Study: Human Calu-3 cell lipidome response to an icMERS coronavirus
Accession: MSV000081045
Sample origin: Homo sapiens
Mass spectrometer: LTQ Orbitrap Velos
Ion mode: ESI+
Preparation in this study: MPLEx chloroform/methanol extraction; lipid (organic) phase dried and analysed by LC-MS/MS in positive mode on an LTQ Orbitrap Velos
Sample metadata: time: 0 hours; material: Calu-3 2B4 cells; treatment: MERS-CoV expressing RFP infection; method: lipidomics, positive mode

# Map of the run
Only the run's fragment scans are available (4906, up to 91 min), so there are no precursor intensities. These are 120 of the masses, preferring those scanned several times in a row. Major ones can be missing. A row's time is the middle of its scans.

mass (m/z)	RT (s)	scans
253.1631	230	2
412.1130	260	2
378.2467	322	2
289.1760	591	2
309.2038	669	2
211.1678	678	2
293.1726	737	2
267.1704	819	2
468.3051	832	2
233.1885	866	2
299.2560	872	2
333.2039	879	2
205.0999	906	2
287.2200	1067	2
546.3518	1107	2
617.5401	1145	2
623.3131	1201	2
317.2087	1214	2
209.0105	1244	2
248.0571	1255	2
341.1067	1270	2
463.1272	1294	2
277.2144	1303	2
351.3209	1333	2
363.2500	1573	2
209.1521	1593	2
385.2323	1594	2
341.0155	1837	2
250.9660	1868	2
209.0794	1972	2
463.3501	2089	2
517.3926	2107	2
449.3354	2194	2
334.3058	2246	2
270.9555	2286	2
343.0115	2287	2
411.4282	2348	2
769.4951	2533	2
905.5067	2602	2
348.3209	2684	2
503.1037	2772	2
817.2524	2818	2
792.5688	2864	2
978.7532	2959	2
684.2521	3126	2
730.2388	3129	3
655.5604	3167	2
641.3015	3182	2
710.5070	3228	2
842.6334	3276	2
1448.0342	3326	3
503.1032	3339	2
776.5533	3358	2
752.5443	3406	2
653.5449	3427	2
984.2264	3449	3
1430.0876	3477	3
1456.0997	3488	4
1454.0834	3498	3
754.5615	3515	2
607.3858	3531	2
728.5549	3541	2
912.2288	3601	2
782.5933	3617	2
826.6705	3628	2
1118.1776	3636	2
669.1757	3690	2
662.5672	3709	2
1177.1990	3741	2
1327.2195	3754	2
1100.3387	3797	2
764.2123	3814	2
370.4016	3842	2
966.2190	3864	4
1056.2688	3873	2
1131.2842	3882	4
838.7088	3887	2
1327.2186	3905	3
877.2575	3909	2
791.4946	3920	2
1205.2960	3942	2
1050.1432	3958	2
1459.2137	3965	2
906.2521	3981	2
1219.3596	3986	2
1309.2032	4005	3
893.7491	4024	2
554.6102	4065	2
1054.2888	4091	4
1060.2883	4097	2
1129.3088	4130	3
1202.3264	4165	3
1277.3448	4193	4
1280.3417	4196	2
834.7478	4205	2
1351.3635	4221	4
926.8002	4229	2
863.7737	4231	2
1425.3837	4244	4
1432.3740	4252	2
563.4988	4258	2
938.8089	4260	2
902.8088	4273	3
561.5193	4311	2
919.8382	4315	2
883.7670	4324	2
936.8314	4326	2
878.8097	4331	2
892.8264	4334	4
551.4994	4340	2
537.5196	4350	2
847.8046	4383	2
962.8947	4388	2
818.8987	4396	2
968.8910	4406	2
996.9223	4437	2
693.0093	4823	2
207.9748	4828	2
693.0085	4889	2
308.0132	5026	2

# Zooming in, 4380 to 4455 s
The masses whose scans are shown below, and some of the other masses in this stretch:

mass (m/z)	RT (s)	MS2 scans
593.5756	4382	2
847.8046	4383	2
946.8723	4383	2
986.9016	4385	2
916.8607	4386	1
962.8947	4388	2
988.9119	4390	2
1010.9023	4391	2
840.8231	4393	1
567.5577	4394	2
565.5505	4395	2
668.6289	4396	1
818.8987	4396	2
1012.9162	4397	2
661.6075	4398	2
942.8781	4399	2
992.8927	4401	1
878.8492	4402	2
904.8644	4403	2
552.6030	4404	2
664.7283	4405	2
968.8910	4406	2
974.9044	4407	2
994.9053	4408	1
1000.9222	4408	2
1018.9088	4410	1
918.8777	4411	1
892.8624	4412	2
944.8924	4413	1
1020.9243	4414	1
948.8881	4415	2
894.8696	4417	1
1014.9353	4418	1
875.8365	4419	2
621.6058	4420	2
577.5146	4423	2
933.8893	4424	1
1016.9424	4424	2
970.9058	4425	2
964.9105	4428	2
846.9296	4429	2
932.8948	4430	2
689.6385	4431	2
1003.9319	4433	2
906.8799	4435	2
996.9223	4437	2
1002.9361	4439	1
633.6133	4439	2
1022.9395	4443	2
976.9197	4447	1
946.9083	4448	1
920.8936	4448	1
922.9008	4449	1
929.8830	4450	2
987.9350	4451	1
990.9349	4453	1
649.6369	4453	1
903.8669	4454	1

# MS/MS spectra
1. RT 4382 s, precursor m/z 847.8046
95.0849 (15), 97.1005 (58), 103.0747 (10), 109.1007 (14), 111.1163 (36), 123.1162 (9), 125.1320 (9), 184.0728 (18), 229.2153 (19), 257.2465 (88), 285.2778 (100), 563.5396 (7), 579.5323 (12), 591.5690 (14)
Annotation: Ion formula probably C55H107O5+.
Fragment ions: m/z 591.5690 C39H75O3+ | m/z 579.5323 C37H71O4+ | m/z 563.5396 C37H71O3+ | m/z 285.2778 C18H37O2+ | m/z 257.2465 C16H33O2+ | m/z 229.2153 C14H29O2+ | m/z 125.1320 C9H17+ | m/z 123.1162 C9H15+ | m/z 111.1163 C8H15+ | m/z 109.1007 C8H13+ | m/z 103.0747 C5H11O2+ | m/z 97.1005 C7H13+ | m/z 95.0849 C7H11+

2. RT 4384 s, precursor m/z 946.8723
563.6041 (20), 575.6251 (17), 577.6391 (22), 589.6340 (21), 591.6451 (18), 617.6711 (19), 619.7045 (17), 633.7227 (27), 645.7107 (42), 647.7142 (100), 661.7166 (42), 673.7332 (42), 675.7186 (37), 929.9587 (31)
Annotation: Ion formula probably C60H116NO6+.

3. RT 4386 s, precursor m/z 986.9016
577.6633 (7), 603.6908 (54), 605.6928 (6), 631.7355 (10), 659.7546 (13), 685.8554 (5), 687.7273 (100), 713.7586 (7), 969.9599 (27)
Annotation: Ion formula C63H120NO6+; adduct and structure open. A better scan would help confirm this.

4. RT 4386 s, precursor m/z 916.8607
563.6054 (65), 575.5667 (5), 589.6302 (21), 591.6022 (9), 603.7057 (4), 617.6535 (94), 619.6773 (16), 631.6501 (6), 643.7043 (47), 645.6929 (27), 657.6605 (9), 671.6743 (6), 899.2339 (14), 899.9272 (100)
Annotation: Ion formula probably C59H114NO5+. A better scan would help confirm this.

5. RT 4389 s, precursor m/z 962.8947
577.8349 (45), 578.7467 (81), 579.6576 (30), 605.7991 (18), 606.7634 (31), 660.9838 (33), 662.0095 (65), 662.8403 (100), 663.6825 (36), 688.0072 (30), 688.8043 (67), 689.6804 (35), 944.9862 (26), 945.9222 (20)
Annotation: Ion formula probably C61H118NO6+. The selected precursor is its M+2 isotope peak.

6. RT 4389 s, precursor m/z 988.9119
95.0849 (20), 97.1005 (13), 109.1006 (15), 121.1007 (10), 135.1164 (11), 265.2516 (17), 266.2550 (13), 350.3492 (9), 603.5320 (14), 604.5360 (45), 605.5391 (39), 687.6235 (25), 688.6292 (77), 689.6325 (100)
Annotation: Ion formula probably C63H120NO6+. The selected precursor is its M+2 isotope peak.

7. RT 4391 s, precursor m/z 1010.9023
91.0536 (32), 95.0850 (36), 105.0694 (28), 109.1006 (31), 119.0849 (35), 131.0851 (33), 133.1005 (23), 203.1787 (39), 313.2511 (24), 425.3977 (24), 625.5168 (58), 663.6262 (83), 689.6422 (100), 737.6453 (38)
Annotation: triacylglycerol; TG 62:5; C65H116O6; [M+NH4]+. Sum composition; the individual chains are not resolved.
Fragment ions: m/z 689.6422 C45H85O4+ | m/z 663.6262 C43H83O4+ | m/z 625.5168 C41H69O4+ | m/z 425.3977 C27H53O3+ | m/z 313.2511 C22H33O+ | m/z 203.1787 C15H23+ | m/z 133.1005 C10H13+ | m/z 131.0851 C10H11+ | m/z 119.0849 C9H11+ | m/z 109.1006 C8H13+ | m/z 105.0694 C8H9+ | m/z 95.0850 C7H11+ | m/z 91.0536 C7H7+

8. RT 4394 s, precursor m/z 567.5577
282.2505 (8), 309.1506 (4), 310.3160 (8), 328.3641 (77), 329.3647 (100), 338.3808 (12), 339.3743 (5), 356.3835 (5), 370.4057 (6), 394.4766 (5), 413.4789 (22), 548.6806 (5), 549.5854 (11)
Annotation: Ion formula probably C39H71N2+. A better scan would help confirm this. Much of the strong signal is not assigned to this ion.

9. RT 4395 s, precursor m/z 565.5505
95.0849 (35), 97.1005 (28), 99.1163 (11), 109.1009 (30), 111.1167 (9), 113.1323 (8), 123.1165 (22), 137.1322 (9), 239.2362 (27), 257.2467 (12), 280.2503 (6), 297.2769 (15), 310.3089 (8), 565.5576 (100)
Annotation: Tentative formulas, best first: C37H73O3+ 0.63. Top candidate: [M+H]+ of C37H72O3. Assuming C37H73O3+: assigned ions: 297.2769 C19H37O2+, 257.2467 C16H33O2+, 239.2362 C16H31O+, 137.1322 C10H17+, 123.1165 C9H15+, 113.1323 C8H17+, 111.1167 C8H15+, 109.1009 C8H13+, 99.1163 C7H15+, 97.1005 C7H13+, 95.0849 C7H11+.

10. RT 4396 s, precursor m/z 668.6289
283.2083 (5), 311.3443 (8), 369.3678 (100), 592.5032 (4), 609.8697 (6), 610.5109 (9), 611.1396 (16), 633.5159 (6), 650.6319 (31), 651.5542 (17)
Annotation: Ion formula C45H82NO2+; adduct and structure open. A better scan would help confirm this. Much of the strong signal is not assigned to this ion.

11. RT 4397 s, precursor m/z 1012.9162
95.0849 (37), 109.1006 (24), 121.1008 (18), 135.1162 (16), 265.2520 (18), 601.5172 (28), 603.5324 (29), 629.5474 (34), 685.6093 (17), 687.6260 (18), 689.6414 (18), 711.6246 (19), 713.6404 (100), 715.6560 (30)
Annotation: [M+NH4]+ of TG 62:4, C65H118O6 (rule-based lipid annotation).
Fragment ions: m/z 715.6560 C47H87O4+ | m/z 713.6404 C47H85O4+ | m/z 711.6246 C47H83O4+ | m/z 689.6414 C45H85O4+ | m/z 687.6260 C45H83O4+ | m/z 685.6093 C45H81O4+ | m/z 629.5474 C41H73O4+ | m/z 603.5324 C39H71O4+ | m/z 601.5172 C39H69O4+ | m/z 265.2520 C18H33O+ | m/z 135.1162 C10H15+ | m/z 121.1008 C9H13+ | m/z 109.1006 C8H13+ | m/z 95.0849 C7H11+

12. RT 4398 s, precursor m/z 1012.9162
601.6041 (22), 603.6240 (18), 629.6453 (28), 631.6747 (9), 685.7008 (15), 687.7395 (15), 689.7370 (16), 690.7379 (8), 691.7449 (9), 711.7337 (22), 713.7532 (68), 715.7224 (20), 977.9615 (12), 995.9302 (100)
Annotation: Ion formula C65H122NO6+; adduct and structure open. A better scan would help confirm this.

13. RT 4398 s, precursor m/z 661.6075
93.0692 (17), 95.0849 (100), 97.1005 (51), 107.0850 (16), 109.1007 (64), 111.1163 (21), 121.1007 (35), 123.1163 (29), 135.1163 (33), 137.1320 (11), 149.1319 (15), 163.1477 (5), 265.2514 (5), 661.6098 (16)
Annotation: Ion formula probably C43H81O4+.
Fragment ions: m/z 661.6098 C43H81O4+ (precursor) | m/z 265.2514 C18H33O+ | m/z 163.1477 C12H19+ | m/z 149.1319 C11H17+ | m/z 137.1320 C10H17+ | m/z 135.1163 C10H15+ | m/z 123.1163 C9H15+ | m/z 121.1007 C9H13+ | m/z 111.1163 C8H15+ | m/z 109.1007 C8H13+ | m/z 107.0850 C8H11+ | m/z 97.1005 C7H13+ | m/z 95.0849 C7H11+ | m/z 93.0692 C7H9+

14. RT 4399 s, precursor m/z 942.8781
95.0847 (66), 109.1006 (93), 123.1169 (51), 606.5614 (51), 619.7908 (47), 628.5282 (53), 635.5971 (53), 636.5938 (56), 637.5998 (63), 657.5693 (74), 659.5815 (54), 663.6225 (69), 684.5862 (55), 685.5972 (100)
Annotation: Ion formula probably C61H116NO5+.

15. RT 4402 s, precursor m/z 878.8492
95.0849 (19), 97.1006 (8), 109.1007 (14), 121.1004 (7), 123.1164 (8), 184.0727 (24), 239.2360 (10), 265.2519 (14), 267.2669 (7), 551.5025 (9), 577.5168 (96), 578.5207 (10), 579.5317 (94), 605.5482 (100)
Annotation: Ion formula probably C56H112NO5+. A better scan would help confirm this. Much of the strong signal is not assigned to this ion.

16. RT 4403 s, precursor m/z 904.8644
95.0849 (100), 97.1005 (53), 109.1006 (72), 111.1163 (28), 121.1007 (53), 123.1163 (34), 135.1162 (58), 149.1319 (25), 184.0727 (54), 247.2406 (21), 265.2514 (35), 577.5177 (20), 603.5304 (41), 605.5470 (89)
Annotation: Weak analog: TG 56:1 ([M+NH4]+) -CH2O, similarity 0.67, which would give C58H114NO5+. Small ions: 149.1319 C11H17+, 135.1162 C10H15+, 123.1163 C9H15+, 121.1007 C9H13+, 111.1163 C8H15+, 109.1006 C8H13+, 97.1005 C7H13+, 95.0849 C7H11+.

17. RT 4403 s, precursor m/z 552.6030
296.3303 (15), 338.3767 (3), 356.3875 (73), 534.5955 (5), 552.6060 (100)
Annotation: Ion formula C37H78NO+; adduct and structure open.
Fragment ions: m/z 552.6060 C37H78NO+ (precursor) | m/z 534.5955 C37H76N+ | m/z 356.3875 C23H50NO+ | m/z 338.3767 C23H48N+ | m/z 296.3303 C20H42N+

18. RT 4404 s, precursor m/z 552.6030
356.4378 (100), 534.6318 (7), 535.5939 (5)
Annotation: Ion formula C37H78NO+; adduct and structure open. A better scan would help confirm this.

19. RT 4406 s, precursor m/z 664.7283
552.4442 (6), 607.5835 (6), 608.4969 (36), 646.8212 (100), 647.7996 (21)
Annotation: Reads as inorganic or metal-containing ion.

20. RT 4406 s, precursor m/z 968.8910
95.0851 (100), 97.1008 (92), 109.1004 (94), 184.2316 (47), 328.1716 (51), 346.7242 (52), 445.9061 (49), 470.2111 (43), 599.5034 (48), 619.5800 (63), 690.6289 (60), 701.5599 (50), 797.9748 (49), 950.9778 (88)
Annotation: Ion formula probably C63H118NO5+. A better scan would help confirm this.

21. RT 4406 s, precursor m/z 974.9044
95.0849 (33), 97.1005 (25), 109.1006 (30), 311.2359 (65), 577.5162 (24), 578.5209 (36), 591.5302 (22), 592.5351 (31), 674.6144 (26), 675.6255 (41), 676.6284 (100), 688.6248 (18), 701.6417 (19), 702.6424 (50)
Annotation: [M+NH4]+ of TG 59:2, C62H116O6 (rule-based lipid annotation).
Fragment ions: m/z 701.6417 C46H85O4+ | m/z 675.6255 C44H83O4+ | m/z 591.5302 C38H71O4+ | m/z 577.5162 C37H69O4+ | m/z 311.2359 C22H31O+ | m/z 109.1006 C8H13+ | m/z 97.1005 C7H13+ | m/z 95.0849 C7H11+

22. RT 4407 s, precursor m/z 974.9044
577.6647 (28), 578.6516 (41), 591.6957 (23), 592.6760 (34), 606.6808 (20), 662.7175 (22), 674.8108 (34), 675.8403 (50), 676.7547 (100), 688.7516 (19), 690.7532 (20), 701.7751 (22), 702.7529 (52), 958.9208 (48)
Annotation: Ion formula probably C62H120NO6+.

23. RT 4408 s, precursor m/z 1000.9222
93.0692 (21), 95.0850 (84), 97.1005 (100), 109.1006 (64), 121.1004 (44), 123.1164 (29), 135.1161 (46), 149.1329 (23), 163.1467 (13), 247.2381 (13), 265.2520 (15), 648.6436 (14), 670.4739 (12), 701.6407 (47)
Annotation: Ion formula probably C64H122NO6+.
Fragment ions: m/z 701.6407 C46H85O4+ | m/z 265.2520 C18H33O+ | m/z 163.1467 C12H19+ | m/z 149.1329 C11H17+ | m/z 135.1161 C10H15+ | m/z 123.1164 C9H15+ | m/z 121.1004 C9H13+ | m/z 109.1006 C8H13+ | m/z 97.1005 C7H13+ | m/z 95.0850 C7H11+ | m/z 93.0692 C7H9+

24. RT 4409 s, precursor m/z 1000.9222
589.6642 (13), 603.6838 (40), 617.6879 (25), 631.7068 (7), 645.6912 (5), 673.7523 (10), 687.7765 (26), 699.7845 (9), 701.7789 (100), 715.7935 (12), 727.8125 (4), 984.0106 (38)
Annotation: Ion formula probably C64H122NO6+. A better scan would help confirm this.

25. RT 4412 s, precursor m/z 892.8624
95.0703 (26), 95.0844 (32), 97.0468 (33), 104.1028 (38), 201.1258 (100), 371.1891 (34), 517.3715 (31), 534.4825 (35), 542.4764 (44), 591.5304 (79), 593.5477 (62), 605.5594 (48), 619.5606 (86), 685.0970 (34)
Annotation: Ion formula probably C57H114NO5+.

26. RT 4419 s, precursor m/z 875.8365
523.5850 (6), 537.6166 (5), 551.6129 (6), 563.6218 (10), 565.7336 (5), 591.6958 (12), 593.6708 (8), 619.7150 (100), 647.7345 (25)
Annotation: Ion formula C57H111O5+; adduct and structure open. A better scan would help confirm this.

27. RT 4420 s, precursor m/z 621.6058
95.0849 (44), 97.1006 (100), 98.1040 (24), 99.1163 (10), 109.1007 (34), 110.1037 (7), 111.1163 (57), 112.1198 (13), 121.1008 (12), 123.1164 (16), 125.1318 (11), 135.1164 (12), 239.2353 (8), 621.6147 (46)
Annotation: Small ions: 135.1164 C10H15+, 125.1318 C9H17+, 123.1164 C9H15+, 121.1008 C9H13+, 111.1163 C8H15+, 109.1007 C8H13+, 99.1163 C7H15+, 97.1006 C7H13+, 95.0849 C7H11+.

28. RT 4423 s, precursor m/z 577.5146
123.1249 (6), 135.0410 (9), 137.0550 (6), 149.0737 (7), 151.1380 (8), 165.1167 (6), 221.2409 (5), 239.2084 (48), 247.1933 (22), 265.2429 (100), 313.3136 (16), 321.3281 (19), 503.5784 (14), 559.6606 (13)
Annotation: Ion formula C37H69O4+; adduct and structure open. A better scan would help confirm this.

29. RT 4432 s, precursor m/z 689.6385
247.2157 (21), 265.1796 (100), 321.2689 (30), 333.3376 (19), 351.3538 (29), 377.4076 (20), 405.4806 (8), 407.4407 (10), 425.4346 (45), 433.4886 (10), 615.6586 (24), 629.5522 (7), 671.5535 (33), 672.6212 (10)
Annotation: Ion formula probably C45H85O4+. A better scan would help confirm this.

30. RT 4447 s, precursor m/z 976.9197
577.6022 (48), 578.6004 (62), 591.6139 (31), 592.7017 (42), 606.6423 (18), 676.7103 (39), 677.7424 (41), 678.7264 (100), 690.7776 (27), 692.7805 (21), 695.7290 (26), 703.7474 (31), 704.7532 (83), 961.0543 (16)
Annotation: Ion formula probably C62H122NO6+.

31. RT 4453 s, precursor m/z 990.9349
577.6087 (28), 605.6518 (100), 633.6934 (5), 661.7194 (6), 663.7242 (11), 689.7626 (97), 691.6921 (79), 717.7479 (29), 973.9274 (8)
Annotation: Ion formula probably C63H124NO6+.

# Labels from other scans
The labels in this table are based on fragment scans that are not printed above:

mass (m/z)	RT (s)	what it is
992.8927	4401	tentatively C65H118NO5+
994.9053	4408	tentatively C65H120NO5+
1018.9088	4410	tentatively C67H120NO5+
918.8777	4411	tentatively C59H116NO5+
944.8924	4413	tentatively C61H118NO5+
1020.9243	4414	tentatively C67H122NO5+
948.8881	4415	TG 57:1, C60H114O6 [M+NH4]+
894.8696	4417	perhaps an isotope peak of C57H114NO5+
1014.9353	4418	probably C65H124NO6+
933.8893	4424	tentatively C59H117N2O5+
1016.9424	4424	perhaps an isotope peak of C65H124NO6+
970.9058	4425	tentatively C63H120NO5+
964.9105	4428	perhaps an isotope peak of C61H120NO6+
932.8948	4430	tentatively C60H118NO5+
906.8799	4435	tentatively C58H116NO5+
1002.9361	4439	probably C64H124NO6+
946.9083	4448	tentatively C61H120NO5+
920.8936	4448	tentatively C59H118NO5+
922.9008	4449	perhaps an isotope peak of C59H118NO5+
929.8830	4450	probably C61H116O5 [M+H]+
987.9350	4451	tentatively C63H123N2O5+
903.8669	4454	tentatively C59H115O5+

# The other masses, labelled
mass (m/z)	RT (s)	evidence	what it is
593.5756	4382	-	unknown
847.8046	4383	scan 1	tentatively C55H107O5+
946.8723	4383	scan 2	tentatively C60H116NO6+
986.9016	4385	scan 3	probably C63H120NO6+
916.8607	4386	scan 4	tentatively C59H114NO5+
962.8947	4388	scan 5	perhaps an isotope peak of C61H118NO6+
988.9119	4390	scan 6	perhaps an isotope peak of C63H120NO6+
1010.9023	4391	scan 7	TG 62:5, C65H116O6 [M+NH4]+
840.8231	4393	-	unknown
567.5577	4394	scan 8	tentatively C39H71N2+ (the spectrum may be mixed)
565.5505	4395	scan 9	unknown
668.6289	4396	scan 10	probably C45H82NO2+ (the spectrum may be mixed)
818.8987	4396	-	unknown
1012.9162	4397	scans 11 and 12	TG 62:4, C65H118O6 [M+NH4]+
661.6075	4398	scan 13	tentatively C43H81O4+
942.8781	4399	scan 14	tentatively C61H116NO5+
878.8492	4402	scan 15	tentatively C56H112NO5+ (the spectrum may be mixed)
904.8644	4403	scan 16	unknown
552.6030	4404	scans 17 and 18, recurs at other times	C37H78NO+ (perhaps background, or a peak's tail)
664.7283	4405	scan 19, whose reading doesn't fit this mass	unknown
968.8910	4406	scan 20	tentatively C63H118NO5+
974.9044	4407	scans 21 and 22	TG 59:2, C62H116O6 [M+NH4]+
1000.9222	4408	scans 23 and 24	tentatively C64H122NO6+
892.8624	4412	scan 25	tentatively C57H114NO5+
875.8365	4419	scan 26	probably C57H111O5+
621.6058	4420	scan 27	unknown
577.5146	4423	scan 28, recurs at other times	probably C37H69O4+ (perhaps background, or a peak's tail)
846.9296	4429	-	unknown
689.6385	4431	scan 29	tentatively C45H85O4+
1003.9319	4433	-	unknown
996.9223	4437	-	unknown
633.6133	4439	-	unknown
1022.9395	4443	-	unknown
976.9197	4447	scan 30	tentatively C62H122NO6+
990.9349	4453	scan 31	tentatively C63H124NO6+
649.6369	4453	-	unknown